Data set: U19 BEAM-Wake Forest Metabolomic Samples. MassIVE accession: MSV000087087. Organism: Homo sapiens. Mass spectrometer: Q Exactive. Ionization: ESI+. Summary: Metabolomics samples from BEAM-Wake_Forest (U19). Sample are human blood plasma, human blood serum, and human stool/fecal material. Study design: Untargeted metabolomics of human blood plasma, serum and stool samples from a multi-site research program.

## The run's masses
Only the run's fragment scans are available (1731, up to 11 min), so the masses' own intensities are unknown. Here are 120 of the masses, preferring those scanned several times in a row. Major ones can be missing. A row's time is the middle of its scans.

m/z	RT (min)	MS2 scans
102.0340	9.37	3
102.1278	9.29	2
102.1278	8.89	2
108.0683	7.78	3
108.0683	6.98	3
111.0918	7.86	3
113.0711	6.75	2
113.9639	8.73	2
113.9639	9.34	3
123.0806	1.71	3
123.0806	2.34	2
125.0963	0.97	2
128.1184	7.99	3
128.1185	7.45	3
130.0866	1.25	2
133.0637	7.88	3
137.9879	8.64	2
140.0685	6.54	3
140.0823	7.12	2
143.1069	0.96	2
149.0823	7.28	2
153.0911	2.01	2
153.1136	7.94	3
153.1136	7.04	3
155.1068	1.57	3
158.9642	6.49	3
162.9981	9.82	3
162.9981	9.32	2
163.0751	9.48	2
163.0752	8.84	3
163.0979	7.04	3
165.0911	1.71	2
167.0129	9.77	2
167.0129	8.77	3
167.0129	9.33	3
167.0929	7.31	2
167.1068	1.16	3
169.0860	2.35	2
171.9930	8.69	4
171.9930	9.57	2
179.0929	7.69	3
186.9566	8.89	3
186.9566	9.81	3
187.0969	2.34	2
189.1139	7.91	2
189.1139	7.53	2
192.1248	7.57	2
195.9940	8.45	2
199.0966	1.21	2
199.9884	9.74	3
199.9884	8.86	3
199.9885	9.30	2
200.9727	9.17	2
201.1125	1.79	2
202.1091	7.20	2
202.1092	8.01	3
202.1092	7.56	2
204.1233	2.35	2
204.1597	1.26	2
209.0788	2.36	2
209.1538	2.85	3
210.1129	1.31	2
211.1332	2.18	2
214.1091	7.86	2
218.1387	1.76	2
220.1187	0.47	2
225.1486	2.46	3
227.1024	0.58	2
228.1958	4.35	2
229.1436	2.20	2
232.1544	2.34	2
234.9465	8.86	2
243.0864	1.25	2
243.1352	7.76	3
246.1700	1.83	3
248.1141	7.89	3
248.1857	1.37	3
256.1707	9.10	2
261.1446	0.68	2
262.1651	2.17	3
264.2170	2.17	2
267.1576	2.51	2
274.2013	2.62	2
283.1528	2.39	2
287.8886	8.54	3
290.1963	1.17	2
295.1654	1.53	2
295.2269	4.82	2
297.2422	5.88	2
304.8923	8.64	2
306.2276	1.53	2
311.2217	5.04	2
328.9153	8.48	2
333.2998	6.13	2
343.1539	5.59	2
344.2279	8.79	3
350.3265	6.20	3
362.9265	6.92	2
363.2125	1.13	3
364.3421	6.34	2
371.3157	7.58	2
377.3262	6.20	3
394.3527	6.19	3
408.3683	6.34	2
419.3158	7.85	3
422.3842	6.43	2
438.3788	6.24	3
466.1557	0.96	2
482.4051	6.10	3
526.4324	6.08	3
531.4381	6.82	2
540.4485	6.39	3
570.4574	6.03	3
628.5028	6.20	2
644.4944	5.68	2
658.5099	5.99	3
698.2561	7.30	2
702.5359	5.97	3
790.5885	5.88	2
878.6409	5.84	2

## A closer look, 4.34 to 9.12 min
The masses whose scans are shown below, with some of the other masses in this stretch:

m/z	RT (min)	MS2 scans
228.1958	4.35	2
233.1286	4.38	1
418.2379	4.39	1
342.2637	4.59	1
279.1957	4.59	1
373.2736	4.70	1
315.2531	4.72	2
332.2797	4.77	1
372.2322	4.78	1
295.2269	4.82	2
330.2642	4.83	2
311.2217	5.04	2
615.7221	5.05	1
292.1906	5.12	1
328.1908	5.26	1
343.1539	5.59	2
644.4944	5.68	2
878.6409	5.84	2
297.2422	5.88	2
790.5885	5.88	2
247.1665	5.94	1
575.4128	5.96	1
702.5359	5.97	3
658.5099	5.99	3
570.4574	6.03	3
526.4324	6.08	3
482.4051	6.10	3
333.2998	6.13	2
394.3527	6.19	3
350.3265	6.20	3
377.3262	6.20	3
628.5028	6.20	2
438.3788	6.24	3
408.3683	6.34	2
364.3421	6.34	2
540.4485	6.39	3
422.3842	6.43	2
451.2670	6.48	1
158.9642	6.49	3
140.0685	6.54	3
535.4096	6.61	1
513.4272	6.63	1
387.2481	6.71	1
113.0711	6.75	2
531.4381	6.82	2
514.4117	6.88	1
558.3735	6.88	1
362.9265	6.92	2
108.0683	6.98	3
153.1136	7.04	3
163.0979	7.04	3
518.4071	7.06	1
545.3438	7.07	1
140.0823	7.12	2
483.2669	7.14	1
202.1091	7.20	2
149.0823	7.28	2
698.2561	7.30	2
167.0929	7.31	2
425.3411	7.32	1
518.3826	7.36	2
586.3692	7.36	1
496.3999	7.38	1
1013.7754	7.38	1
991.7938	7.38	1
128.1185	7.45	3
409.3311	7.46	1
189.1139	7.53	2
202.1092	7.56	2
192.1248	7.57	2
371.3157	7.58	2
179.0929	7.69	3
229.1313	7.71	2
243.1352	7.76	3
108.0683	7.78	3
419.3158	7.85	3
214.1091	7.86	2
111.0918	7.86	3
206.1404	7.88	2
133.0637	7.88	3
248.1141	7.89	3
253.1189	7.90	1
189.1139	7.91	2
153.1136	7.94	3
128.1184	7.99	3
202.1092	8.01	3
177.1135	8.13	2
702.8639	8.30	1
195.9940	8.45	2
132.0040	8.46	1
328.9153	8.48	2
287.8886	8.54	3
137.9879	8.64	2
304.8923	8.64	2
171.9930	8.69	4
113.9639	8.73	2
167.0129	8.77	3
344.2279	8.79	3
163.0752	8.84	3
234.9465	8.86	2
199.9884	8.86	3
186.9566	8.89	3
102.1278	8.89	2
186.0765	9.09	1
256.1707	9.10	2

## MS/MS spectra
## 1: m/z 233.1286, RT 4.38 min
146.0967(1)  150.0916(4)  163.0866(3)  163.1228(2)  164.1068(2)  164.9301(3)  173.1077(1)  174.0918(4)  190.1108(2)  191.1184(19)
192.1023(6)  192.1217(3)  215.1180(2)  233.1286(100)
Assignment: Ion formula C13H17N2O2+; adduct and structure open. Confidence 1.00.
Assigned peaks:
  233.1286: C13H17N2O2+ (precursor)
  215.1180: C13H15N2O+ (H2O lost)
  192.1023: C11H14NO2+ (C2H3N lost)
  191.1184: C11H15N2O+ (C2H2O lost)
  190.1108: C11H14N2O+•
  174.0918: C11H12NO+ (C2H5NO lost)
  173.1077: C11H13N2+ (C2H4O2 lost)
  164.1068: C10H14NO+ (C3H3NO lost)
  163.1228: C10H15N2+ (C3H2O2 lost)
  163.0866: C9H11N2O+ (C4H6O lost)
  150.0916: C9H12NO+ (C4H5NO lost)
  146.0967: C10H12N+ (C3H5NO2 lost)

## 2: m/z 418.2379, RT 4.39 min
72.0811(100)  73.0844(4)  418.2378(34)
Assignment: Ion C27H32NO3+, likely [M+H]+ of C27H31NO3; structure open. Confidence 0.99. Class: Stilbenes.
Candidates for C27H31NO3 [M+H]+, with the chance of each:
  CCC(=C(c1ccc(OCCN(C)C)cc1)c1ccc(O)c(OC)c1)c1ccccc1: 0.07
  CN(C)CCOc1ccc(C(=C(CCCO)c2ccccc2)c2ccc(O)cc2)cc1: 0.05
  none of these: 0.88
Assigned peaks:
  418.2378: C27H32NO3+ (precursor)
  72.0811: C4H10N+

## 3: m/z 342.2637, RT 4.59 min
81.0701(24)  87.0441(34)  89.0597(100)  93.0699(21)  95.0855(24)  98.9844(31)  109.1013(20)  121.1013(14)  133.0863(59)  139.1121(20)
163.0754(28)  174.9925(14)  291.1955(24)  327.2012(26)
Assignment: Ion C19H36NO4+, likely [M+NH4]+ of C19H32O4; structure open. Confidence 0.95.
Assigned peaks:
  163.0754: C10H11O2+
  139.1121: C9H15O+
  121.1013: C9H13+
  109.1013: C8H13+
  95.0855: C7H11+
  93.0699: C7H9+
  87.0441: C4H7O2+
  81.0701: C6H9+

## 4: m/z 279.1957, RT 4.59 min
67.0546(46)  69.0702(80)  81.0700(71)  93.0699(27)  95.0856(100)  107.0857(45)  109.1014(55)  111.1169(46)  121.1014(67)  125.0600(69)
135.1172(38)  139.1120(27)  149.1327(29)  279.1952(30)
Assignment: Ion formula C17H27O3+; adduct and structure open. Confidence 0.99.
Assigned peaks:
  279.1952: C17H27O3+ (precursor)
  149.1327: C11H17+ (C6H10O3 lost)
  139.1120: C9H15O+ (C8H12O2 lost)
  135.1172: C10H15+ (C7H12O3 lost)
  125.0600: C7H9O2+ (C10H18O lost)
  121.1014: C9H13+ (C8H14O3 lost)
  111.1169: C8H15+ (C9H12O3 lost)
  109.1014: C8H13+ (C9H14O3 lost)
  107.0857: C8H11+ (C9H16O3 lost)
  95.0856: C7H11+ (C10H16O3 lost)
  93.0699: C7H9+ (C10H18O3 lost)
  81.0700: C6H9+ (C11H18O3 lost)
  69.0702: C5H9+
  67.0546: C5H7+

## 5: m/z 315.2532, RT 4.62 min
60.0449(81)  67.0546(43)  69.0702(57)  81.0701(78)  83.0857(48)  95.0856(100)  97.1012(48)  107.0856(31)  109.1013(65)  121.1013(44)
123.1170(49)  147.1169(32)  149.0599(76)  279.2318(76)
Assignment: Tentatively the lipid FA 18:1;O2 (C18H34O4, [M+H]+). Confidence 0.57.
Assigned peaks:
  279.2318: C18H31O2+ (2 H2O lost)
  147.1169: C11H15+
  123.1170: C9H15+ (C9H20O4 lost)
  121.1013: C9H13+
  109.1013: C8H13+
  107.0856: C8H11+
  97.1012: C7H13+
  95.0856: C7H11+
  83.0857: C6H11+
  81.0701: C6H9+
  69.0702: C5H9+
  67.0546: C5H7+

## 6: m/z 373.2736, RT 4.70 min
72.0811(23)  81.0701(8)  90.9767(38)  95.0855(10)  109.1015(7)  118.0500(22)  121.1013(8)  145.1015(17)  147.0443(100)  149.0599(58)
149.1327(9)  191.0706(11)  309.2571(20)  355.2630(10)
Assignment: Ion formula C24H37O3+; adduct and structure open. Confidence 1.00. Class: Steroids and steroid derivatives.
Candidates, with the chance of each:
  CC(CCC(=O)O)C1CCC2C3CCC4CC=CCC4(C)C3CC(=O)C12C as [M+H]+ (in silico): 0.06
  12-Ketolithocholic acid, CC(CCC(=O)O)C1CCC2C3CCC4CC(O)CCC4(C)C3CC(=O)C12C as [M+H-H2O]+: 0.04
  none of these: 0.90
Assigned peaks:
  355.2630: C24H35O2+ (H2O lost)
  309.2571: C23H33+ (CH2O2 + H2O lost)
  191.0706: C11H11O3+ (C13H26 lost)
  149.1327: C11H17+
  149.0599: C9H9O2+
  147.0443: C9H7O2+
  145.1015: C11H13+
  121.1013: C9H13+
  109.1015: C8H13+
  95.0855: C7H11+
  81.0701: C6H9+

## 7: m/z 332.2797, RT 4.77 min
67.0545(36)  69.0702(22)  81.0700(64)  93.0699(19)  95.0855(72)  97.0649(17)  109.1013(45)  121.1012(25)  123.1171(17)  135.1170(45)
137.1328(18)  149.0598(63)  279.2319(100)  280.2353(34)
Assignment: Appears at about the same time as scan 5, and together they fit one molecule, C18H34O4, as [M+H]+ there and [M+NH4]+ here. So this ion is probably C18H38NO4+.
Assigned peaks:
  279.2319: C18H31O2+ (2 H2O + NH3 lost)
  137.1328: C10H17+
  135.1170: C10H15+
  123.1171: C9H15+
  121.1012: C9H13+
  109.1013: C8H13+
  97.0649: C6H9O+
  95.0855: C7H11+
  93.0699: C7H9+
  81.0700: C6H9+
  69.0702: C5H9+
  67.0545: C5H7+

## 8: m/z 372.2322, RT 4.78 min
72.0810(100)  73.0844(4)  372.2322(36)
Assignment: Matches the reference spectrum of tamoxifen. Formula C26H29NO, ion [M+H]+, structure CCC(=C(c1ccccc1)c1ccc(OCCN(C)C)cc1)c1ccccc1. (Phenylpropanoids and polyketides > Stilbenes).
Assigned peaks:
  372.2322: C26H30NO+ (precursor)
  72.0810: C4H10N+ (piece *CCN(C)C)

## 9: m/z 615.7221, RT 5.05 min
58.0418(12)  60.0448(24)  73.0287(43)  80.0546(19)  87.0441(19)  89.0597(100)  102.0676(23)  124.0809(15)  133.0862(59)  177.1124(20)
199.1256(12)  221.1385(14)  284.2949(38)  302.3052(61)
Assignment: Low-mass fragments fit 133.0862 C6H13O3+, 89.0597 C4H9O2+, 87.0441 C4H7O2+, 73.0287 C3H5O2+, 60.0448 C2H6NO+. Possible markers: 133.0862 (polyethylene glycol unit), 89.0597 (polyethylene glycol unit).

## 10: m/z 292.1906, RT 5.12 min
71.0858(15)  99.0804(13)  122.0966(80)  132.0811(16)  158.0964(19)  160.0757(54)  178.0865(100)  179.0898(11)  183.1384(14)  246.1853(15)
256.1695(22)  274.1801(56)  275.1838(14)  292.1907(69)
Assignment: Ion C17H26NO3+, likely [M+H]+ of C17H25NO3; structure open. Confidence 0.82.
Assigned peaks:
  292.1907: C17H26NO3+ (precursor)
  274.1801: C17H24NO2+ (H2O lost)
  256.1695: C17H22NO+ (2 H2O lost)
  246.1853: C16H24NO+ (CH2O2 lost)
  183.1384: C11H19O2+ (C6H7NO lost)
  178.0865: C10H12NO2+ (C7H14O lost)
  160.0757: C10H10NO+ (C7H16O2 lost)
  158.0964: C11H12N+ (C6H14O3 lost)
  132.0811: C9H10N+ (C8H16O3 lost)
  122.0966: C8H12N+ (C9H14O3 lost)
  99.0804: C6H11O+ (C11H15NO2 lost)
  71.0858: C5H11+

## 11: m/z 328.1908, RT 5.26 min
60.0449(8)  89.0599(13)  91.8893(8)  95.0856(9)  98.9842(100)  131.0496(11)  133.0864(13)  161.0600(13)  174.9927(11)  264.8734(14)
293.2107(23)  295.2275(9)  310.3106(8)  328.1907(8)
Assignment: Ion formula C20H26NO3+; adduct and structure open. A better scan would help confirm this. Much of the strong signal is not assigned to this ion.

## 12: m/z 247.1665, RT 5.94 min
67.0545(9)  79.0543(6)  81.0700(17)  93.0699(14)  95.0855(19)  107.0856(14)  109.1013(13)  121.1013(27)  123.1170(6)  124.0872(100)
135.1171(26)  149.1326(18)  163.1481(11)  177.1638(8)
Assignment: Tentative composition C12H19N6+. Another ion of the same compound would help confirm this. Confidence 0.53.
Assigned peaks:
  124.0872: C6H10N3+ (C6H9N3 lost)
  109.1013: C8H13+ (C4H6N6 lost)
  107.0856: C8H11+ (C4H8N6 lost)
  95.0855: C7H11+ (C5H8N6 lost)
  93.0699: C7H9+ (C5H10N6 lost)
  81.0700: C6H9+ (C6H10N6 lost)
  79.0543: C6H7+ (C6H12N6 lost)
  67.0545: C5H7+ (C7H12N6 lost)

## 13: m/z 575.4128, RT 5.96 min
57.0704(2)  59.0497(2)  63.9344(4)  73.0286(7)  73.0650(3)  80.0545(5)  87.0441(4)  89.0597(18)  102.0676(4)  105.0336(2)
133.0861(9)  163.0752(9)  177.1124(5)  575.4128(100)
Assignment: [M+Na]+ of C29H60O9; a weak lead is CCCCCCCCCCCCCOCCOCCOCCOCCOCCOCCOCCOCCO or something close to it. Confidence 0.52. Class: Organooxygen compounds. Another ion of the same compound would help confirm this.
Assigned peaks:
  575.4128: C29H60NaO9+ (precursor)
  177.1124: C8H17O4+
  163.0752: C10H11O2+
  133.0861: C6H13O3+
  105.0336: C7H5O+
  89.0597: C4H9O2+
  87.0441: C4H7O2+
  73.0650: C4H9O+
  73.0286: C3H5O2+
  59.0497: C3H7O+
  57.0704: C4H9+

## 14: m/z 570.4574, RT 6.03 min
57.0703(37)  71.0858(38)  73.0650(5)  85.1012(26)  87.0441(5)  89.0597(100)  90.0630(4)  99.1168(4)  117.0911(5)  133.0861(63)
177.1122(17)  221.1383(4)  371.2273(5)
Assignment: Appears at about the same time as scan 13, and together they fit one molecule, C29H60O9, as [M+Na]+ there and [M+NH4]+ here. [M+NH4]+ of C29H60O9; a weak lead is CCCCCCCCCCCCCOCCOCCOCCOCCOCCOCCOCCOCCO or something close to it. Confidence 0.52. Class: Organooxygen compounds.
Candidates for C29H60O9 [M+NH4]+, with the chance of each:
  CCCCCCCCCCCCCOCCOCCOCCOCCOCCOCCOCCOCCO: 0.41
  CC(C)CCCCCCCCCCOCCOCCOCCOCCOCCOCCOCCOCCO: 0.10
  none of these: 0.49
Assigned peaks:
  371.2273: C16H35O9+ (C13H29N lost)
  221.1383: C10H21O5+
  177.1122: C8H17O4+
  133.0861: C6H13O3+
  117.0911: C6H13O2+
  99.1168: C7H15+
  89.0597: C4H9O2+
  87.0441: C4H7O2+
  85.1012: C6H13+
  73.0650: C4H9O+
  71.0858: C5H11+
  57.0703: C4H9+

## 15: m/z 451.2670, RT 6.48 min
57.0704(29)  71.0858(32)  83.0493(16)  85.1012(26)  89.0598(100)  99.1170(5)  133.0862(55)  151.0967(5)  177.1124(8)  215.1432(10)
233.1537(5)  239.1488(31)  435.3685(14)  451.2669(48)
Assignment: Tentative composition C23H40NaO7+. Another ion of the same compound would help confirm this. Confidence 0.73.
Assigned peaks:
  451.2669: C23H40NaO7+ (precursor)
  239.1488: C10H23O6+
  233.1537: C15H21O2+
  215.1432: C15H19O+
  177.1124: C8H17O4+
  151.0967: C6H15O4+
  133.0862: C6H13O3+
  99.1170: C7H15+
  89.0598: C4H9O2+
  85.1012: C6H13+
  83.0493: C5H7O+
  71.0858: C5H11+
  57.0704: C4H9+

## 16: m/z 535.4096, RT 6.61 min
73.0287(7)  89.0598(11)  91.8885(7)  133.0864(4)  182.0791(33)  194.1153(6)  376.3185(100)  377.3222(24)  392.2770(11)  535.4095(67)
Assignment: Low-mass fragments fit 89.0598 C4H9O2+, 73.0287 C3H5O2+.

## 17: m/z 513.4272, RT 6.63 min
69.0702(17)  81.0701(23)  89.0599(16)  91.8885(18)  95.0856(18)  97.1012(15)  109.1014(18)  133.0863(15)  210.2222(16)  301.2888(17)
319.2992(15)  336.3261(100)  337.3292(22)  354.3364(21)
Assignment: Tentative composition C29H57N2O5+. Confidence 0.68.
Candidates for C29H53NO5 [M+NH4]+, with the chance of each:
  Orlistat, CCCCCCCCCCCC(CC1OC(=O)C1CCCCCC)OC(=O)C(CC(C)C)NC=O: 0.21
  CCCCCCCCCC(CC1OC(=O)C1CCCCCCCC)OC(=O)C(CC(C)C)NC=O: 0.04
  none of these: 0.75
Assigned peaks:
  354.3364: C22H44NO2+ (C7H13NO3 lost)
  336.3261: C22H42NO+ (C7H15NO4 lost)
  319.2992: C22H39O+ (C7H18N2O4 lost)
  210.2222: C14H28N+
  109.1014: C8H13+
  97.1012: C7H13+
  95.0856: C7H11+
  81.0701: C6H9+
  69.0702: C5H9+

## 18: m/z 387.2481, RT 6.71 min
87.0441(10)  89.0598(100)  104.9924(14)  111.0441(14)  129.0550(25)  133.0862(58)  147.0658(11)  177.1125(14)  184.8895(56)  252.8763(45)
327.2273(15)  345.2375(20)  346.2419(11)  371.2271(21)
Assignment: Neutral losses: C2H2O to 345.2375, C2H4O2 to 327.2273. Low-mass fragments fit 147.0658 C6H11O4+, 133.0862 C6H13O3+, 129.0550 C6H9O3+, 111.0441 C6H7O2+, 89.0598 C4H9O2+, 87.0441 C4H7O2+. Possible markers: 133.0862 (polyethylene glycol unit), 89.0598 (polyethylene glycol unit).

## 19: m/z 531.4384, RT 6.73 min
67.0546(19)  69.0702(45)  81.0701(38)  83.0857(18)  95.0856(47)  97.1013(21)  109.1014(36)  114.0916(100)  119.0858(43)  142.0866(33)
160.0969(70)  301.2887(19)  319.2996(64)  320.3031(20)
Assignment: Low-mass fragments fit 160.0969 C7H14NO3+, 142.0866 C7H12NO2+, 119.0858 C9H11+, 114.0916 C6H12NO+, 109.1014 C8H13+, 97.1013 C7H13+, 95.0856 C7H11+, 83.0857 C6H11+, 81.0701 C6H9+, 69.0702 C5H9+, 67.0546 C5H7+.

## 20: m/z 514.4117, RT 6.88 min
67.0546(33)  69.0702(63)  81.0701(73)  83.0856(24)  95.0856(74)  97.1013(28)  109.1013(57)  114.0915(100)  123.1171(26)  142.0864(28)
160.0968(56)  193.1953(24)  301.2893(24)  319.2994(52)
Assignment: Low-mass fragments fit 160.0968 C7H14NO3+, 142.0864 C7H12NO2+, 123.1171 C9H15+, 114.0915 C6H12NO+, 109.1013 C8H13+, 97.1013 C7H13+, 95.0856 C7H11+, 83.0856 C6H11+, 81.0701 C6H9+, 69.0702 C5H9+, 67.0546 C5H7+. Ranked ion formulas (unconfirmed): C29H56NO6+ 0.44.

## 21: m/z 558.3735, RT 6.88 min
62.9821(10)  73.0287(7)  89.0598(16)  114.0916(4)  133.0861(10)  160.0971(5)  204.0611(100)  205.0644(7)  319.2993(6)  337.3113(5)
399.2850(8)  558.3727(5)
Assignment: Low-mass fragments fit 133.0861 C6H13O3+, 89.0598 C4H9O2+, 73.0287 C3H5O2+. Possible markers: 89.0598 (polyethylene glycol unit).

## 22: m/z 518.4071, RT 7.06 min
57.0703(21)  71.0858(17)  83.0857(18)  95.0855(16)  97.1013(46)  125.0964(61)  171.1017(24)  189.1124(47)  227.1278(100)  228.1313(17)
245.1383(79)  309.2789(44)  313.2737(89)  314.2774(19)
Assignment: Tentative composition C28H56NO7+.
Assigned peaks:
  313.2737: C19H37O3+
  309.2789: C20H37O2+
  245.1383: C12H21O5+
  227.1278: C12H19O4+
  189.1124: C9H17O4+
  171.1017: C9H15O3+
  125.0964: C8H13O+
  97.1013: C7H13+
  95.0855: C7H11+
  83.0857: C6H11+
  71.0858: C5H11+
  57.0703: C4H9+

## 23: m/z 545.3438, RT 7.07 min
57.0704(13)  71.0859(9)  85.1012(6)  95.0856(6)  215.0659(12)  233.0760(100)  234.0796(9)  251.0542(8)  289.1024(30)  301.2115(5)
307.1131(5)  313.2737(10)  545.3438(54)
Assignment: Low-mass fragments fit 95.0856 C7H11+, 85.1012 C6H13+, 71.0859 C5H11+, 57.0704 C4H9+.

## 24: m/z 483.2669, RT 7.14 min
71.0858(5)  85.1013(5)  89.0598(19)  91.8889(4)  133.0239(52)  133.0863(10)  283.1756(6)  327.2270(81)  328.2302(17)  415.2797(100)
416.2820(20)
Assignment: Low-mass fragments fit 133.0863 C6H13O3+, 89.0598 C4H9O2+, 85.1013 C6H13+. Possible markers: 89.0598 (polyethylene glycol unit).

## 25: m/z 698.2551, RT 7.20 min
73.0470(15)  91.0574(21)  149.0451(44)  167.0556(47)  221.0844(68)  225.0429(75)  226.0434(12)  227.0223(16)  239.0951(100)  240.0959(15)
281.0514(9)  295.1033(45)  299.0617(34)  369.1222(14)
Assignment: Likely siloxane background ion. Confidence 0.95.

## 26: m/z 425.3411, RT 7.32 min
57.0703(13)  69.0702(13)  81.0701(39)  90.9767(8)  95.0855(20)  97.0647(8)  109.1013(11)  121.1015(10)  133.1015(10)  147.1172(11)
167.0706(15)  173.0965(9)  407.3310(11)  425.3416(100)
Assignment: Tentative composition C29H45O2+. Confidence 0.79.
Candidates for C29H44O2 [M+H]+, with the chance of each:
  CC(C)=CCC(=O)C(C)C1CCC2C3CC=C4C(C)(CCC(O)C45CC5)C3CCC12C: 0.13
  C#CC(=O)OC1CCC2(C)C(=CCC3C2CCC2(C)C(CCCCC(C)C)CCC32)C1: 0.06
  CC(C)=CCC(=O)C(C)C1CCC2C3CC=C4C(C)(C)C(=O)CCC4(C)C3CCC12C: 0.06
  CC(=O)OC1=CC2=CC=C3C(CCC4(C)C3CCC4C(C)CCCC(C)C)C2(C)CC1: 0.05
  CCOC1=CC2(C)C(=CC1=O)C=CC1C2CCC2(C)C(C(C)CCCC(C)C)CCC12: 0.04
  none of these: 0.66
Assigned peaks:
  425.3416: C29H45O2+ (precursor)
  407.3310: C29H43O+ (H2O lost)
  173.0965: C12H13O+
  147.1172: C11H15+
  133.1015: C10H13+
  121.1015: C9H13+
  109.1013: C8H13+
  97.0647: C6H9O+
  95.0855: C7H11+
  81.0701: C6H9+
  69.0702: C5H9+
  57.0703: C4H9+

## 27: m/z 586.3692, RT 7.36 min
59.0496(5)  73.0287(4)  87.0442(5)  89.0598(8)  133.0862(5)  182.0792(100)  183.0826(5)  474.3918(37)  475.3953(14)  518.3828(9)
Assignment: Low-mass fragments fit 133.0862 C6H13O3+, 89.0598 C4H9O2+, 87.0442 C4H7O2+, 59.0496 C3H7O+.

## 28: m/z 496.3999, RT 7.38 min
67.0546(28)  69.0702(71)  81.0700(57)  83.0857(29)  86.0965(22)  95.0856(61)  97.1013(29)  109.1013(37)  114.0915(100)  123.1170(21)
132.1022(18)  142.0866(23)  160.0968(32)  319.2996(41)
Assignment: Orlistat, C29H53NO5, [M+H]+, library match (level 2). SMILES CCCCCCCCCCCC(CC1OC(=O)C1CCCCCC)OC(=O)C(CC(C)C)NC=O Branching and double-bond position are not determined by this spectrum. Class: Organic acids and derivatives / Carboxylic acids and derivatives.
Assigned peaks:
  319.2996: C22H39O+ (C7H15NO4 lost)
  160.0968: C7H14NO3+
  142.0866: C7H12NO2+
  132.1022: C6H14NO2+
  123.1170: C9H15+
  114.0915: C6H12NO+
  109.1013: C8H13+
  97.1013: C7H13+
  95.0856: C7H11+
  86.0965: C5H12N+
  83.0857: C6H11+
  81.0700: C6H9+
  69.0702: C5H9+
  67.0546: C5H7+

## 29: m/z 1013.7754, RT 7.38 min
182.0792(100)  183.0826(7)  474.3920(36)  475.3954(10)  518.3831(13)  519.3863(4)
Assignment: Orlistat, CCCCCCCCCCCC(CC1OC(=O)C1CCCCCC)OC(=O)C(CC(C)C)NC=O or a close isomer (C29H53NO5, [2M+Na]+). Another ion of the same compound would help confirm this. Confidence 0.93.
Assigned peaks:
  474.3920: C28H53NNaO3+
  182.0792: C7H13NNaO3+

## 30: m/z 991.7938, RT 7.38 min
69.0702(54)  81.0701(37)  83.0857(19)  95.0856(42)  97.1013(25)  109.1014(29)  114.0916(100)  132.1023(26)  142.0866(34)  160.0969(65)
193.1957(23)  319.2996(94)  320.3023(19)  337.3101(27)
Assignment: Comes out with scan 28, and the two masses fit one molecule, C29H53NO5, as [M+H]+ there and [2M+H]+ here. Without that clue: Low-mass fragments fit 160.0969 C7H14NO3+, 142.0866 C7H12NO2+, 132.1023 C6H14NO2+, 114.0916 C6H12NO+, 109.1014 C8H13+, 97.1013 C7H13+, 95.0856 C7H11+, 83.0857 C6H11+, 81.0701 C6H9+, 69.0702 C5H9+.

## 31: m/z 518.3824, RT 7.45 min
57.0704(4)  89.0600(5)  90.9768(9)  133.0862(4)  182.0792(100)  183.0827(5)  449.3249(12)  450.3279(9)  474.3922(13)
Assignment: Appears at about the same time as scan 28, and together they fit one molecule, C29H53NO5, as [M+H]+ there and [M+Na]+ here. The ion is then C29H53NNaO5+.
Candidates for C29H53NO5 [M+Na]+, with the chance of each:
  CCCCCCCCCC(CC1OC(=O)C1CCCCCCCC)OC(=O)C(CC(C)C)NC=O: 0.16
  Orlistat, CCCCCCCCCCCC(CC1OC(=O)C1CCCCCC)OC(=O)C(CC(C)C)NC=O: 0.15
  CCCCCCCCCCCC(CC1OC(=O)C1CCCCCC)OC(=O)C(NC(C)=O)C(C)C: 0.14
  CCCCCCCCCCCC(CC1OC(=O)C1CCCCCC)OC(=O)C(NC=O)C(C)CC: 0.11
  CCCCCCC1C(=O)OC1CC(CCCCCCCCC(C)C)OC(=O)C(CC(C)C)NC=O: 0.05
  none of these: 0.39
Assigned peaks:
  474.3922: C28H53NNaO3+ (CO2 lost)
  449.3249: C25H46NaO5+ (C4H7N lost)
  182.0792: C7H13NNaO3+
  57.0704: C4H9+

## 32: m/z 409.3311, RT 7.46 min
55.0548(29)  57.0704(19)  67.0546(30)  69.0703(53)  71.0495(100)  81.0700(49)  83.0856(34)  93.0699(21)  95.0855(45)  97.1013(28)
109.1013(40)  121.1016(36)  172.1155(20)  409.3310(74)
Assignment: Ion formula C25H45O4+; adduct and structure open. Confidence 0.98.
Assigned peaks:
  409.3310: C25H45O4+ (precursor)
  121.1016: C9H13+
  109.1013: C8H13+
  97.1013: C7H13+
  95.0855: C7H11+
  93.0699: C7H9+
  83.0856: C6H11+
  81.0700: C6H9+
  71.0495: C4H7O+
  69.0703: C5H9+
  67.0546: C5H7+
  57.0704: C4H9+
  55.0548: C4H7+

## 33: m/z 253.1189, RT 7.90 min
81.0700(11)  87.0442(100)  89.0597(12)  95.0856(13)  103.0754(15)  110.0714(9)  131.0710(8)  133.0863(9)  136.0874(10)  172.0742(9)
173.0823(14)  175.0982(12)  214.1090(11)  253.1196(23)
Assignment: Low-mass fragments fit 173.0823 C9H9N4+, 136.0874 C7H10N3+, 133.0863 C6H13O3+, 110.0714 C5H8N3+, 103.0754 C5H11O2+, 95.0856 C7H11+, 89.0597 C4H9O2+, 87.0442 C4H7O2+, 81.0700 C6H9+.

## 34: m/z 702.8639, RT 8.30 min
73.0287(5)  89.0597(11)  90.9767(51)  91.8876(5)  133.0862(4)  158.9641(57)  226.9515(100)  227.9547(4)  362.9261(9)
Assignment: Low-mass fragments fit 89.0597 C4H9O2+, 73.0287 C3H5O2+.

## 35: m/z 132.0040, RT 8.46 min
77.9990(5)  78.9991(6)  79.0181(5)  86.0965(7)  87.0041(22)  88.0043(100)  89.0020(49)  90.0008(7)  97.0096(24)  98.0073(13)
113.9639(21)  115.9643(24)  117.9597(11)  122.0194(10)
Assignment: Low-mass fragments fit 79.0181 C5H3O+.

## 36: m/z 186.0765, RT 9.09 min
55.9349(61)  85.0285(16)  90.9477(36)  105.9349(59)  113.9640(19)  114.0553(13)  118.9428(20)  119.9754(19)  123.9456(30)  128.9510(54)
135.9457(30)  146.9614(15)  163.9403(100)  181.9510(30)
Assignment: Likely inorganic or metal-containing ion. Confidence 0.80.

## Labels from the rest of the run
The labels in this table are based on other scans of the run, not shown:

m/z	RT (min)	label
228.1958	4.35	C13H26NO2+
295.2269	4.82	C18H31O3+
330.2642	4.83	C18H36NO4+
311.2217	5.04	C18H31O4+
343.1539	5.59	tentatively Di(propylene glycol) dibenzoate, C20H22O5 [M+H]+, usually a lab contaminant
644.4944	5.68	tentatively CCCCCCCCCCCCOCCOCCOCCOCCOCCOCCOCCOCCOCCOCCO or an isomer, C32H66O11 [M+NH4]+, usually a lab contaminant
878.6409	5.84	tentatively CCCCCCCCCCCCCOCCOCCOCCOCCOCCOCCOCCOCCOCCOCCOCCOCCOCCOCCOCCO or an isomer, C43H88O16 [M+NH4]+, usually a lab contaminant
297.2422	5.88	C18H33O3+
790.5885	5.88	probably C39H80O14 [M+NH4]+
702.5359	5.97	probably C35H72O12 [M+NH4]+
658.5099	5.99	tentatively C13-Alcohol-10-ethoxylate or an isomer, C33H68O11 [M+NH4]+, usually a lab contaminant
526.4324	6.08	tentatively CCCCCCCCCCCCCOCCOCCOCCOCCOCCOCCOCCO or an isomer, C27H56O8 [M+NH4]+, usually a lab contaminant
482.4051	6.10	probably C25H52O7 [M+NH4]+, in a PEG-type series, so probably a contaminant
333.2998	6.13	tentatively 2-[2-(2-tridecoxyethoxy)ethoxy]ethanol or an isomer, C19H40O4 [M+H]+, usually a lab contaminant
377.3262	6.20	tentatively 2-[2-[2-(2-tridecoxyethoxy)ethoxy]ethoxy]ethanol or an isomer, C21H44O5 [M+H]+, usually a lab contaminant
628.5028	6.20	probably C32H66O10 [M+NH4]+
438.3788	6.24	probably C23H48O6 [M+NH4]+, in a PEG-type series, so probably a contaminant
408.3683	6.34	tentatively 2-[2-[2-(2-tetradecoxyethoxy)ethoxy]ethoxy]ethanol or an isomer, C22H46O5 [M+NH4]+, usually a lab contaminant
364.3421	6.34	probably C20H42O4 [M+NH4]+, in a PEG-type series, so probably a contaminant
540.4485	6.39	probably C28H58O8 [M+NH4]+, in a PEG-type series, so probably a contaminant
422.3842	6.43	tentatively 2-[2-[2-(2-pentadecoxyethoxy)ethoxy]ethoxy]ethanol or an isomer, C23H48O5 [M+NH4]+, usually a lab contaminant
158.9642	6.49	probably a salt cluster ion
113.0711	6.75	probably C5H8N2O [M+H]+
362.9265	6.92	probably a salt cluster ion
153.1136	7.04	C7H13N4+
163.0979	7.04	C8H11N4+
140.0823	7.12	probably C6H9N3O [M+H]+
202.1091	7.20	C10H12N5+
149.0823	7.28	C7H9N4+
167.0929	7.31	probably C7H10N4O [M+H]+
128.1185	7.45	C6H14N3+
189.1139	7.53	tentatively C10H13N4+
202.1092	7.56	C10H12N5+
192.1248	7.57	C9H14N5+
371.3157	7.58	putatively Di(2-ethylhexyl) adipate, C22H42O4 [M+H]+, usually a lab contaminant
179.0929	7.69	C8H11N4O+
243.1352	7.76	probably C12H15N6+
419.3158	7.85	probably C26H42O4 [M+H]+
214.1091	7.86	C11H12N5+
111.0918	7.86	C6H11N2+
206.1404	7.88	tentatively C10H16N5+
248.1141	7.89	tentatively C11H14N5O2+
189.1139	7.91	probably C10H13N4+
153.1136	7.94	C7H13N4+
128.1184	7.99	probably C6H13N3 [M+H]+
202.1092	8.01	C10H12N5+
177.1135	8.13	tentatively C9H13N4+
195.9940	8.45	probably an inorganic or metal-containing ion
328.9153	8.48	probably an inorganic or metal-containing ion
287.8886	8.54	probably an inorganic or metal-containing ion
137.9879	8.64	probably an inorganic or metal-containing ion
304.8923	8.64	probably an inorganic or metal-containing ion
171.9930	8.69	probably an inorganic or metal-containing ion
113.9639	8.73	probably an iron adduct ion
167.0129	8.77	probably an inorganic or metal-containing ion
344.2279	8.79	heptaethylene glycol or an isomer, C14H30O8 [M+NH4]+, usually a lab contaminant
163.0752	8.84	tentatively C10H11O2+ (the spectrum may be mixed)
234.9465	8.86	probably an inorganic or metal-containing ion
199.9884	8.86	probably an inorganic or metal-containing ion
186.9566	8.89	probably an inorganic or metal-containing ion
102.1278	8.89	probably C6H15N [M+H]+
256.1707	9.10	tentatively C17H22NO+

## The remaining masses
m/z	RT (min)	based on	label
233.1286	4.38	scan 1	C13H17N2O2+
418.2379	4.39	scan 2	probably C27H31NO3 [M+H]+
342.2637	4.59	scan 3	probably C19H32O4 [M+NH4]+
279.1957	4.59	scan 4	C17H27O3+
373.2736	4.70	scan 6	C24H37O3+
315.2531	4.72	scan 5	tentatively FA 18:1;O2, C18H34O4 [M+H]+
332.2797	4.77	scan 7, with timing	probably [M+NH4]+ of the molecule that gives 315.2531 (tentatively FA 18:1;O2)
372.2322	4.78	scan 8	putatively tamoxifen, C26H29NO [M+H]+
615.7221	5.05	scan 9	unlabelled
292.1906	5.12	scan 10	probably C17H25NO3 [M+H]+
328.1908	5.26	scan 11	probably C20H26NO3+ (the spectrum may be mixed)
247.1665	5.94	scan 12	tentatively C12H19N6+
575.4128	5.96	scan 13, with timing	probably [M+Na]+ of the molecule that gives 570.4574 (tentatively CCCCCCCCCCCCCOCCOCCOCCOCCOCCOCCOCCOCCO or an isomer), usually a lab contaminant
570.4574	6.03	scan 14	tentatively CCCCCCCCCCCCCOCCOCCOCCOCCOCCOCCOCCOCCO or an isomer, C29H60O9 [M+NH4]+, usually a lab contaminant
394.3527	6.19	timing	probably [M+NH4]+ of the molecule that gives 377.3262 (C21H44O5), usually a lab contaminant
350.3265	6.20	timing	probably [M+NH4]+ of the molecule that gives 333.2998 (tentatively 2-[2-(2-tridecoxyethoxy)ethoxy]ethanol or an isomer), usually a lab contaminant
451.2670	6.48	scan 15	tentatively C23H40NaO7+
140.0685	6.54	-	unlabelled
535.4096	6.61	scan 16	unlabelled
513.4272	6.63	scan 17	tentatively C29H57N2O5+
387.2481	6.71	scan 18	unlabelled
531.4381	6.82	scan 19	unlabelled
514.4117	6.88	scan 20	unlabelled
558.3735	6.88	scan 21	unlabelled
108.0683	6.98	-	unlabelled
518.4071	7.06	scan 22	tentatively C28H56NO7+
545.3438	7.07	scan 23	unlabelled
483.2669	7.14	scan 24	unlabelled
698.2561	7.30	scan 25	probably a siloxane background ion
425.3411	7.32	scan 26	tentatively C29H45O2+
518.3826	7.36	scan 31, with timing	probably [M+Na]+ of the molecule that gives 496.3999 (putatively Orlistat or an isomer)
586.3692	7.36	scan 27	unlabelled
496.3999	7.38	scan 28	putatively Orlistat or an isomer, C29H53NO5 [M+H]+
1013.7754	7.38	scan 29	likely Orlistat or an isomer, C29H53NO5 [2M+Na]+
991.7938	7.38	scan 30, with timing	probably [2M+H]+ of the molecule that gives 496.3999 (putatively Orlistat or an isomer)
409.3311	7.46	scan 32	C25H45O4+
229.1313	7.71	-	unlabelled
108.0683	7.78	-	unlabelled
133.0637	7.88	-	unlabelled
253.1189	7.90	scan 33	unlabelled
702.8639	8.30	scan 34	unlabelled
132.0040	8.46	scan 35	unlabelled
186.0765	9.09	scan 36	probably an inorganic or metal-containing ion

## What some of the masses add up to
- At 4.72 min, 2 masses probably come from one molecule, tentatively FA 18:1;O2 (C18H34O4): 315.2531 [M+H]+ and 332.2797 [M+NH4]+.
- At 6.03 min, 2 masses probably come from one molecule, tentatively CCCCCCCCCCCCCOCCOCCOCCOCCOCCOCCOCCOCCO or an isomer (C29H60O9), usually a lab contaminant: 570.4574 [M+NH4]+ and 575.4128 [M+Na]+.
- At 6.13 min, 2 masses probably come from one molecule, tentatively 2-[2-(2-tridecoxyethoxy)ethoxy]ethanol or an isomer (C19H40O4), usually a lab contaminant: 333.2998 [M+H]+ and 350.3265 [M+NH4]+.
- At 6.20 min, 2 masses probably come from one molecule, tentatively 2-[2-[2-(2-tridecoxyethoxy)ethoxy]ethoxy]ethanol or an isomer (C21H44O5), usually a lab contaminant: 377.3262 [M+H]+ and 394.3527 [M+NH4]+.
- At 7.38 min, 3 masses probably come from one molecule, putatively Orlistat or an isomer (C29H53NO5): 496.3999 [M+H]+, 518.3826 [M+Na]+ and 991.7938 [2M+H]+.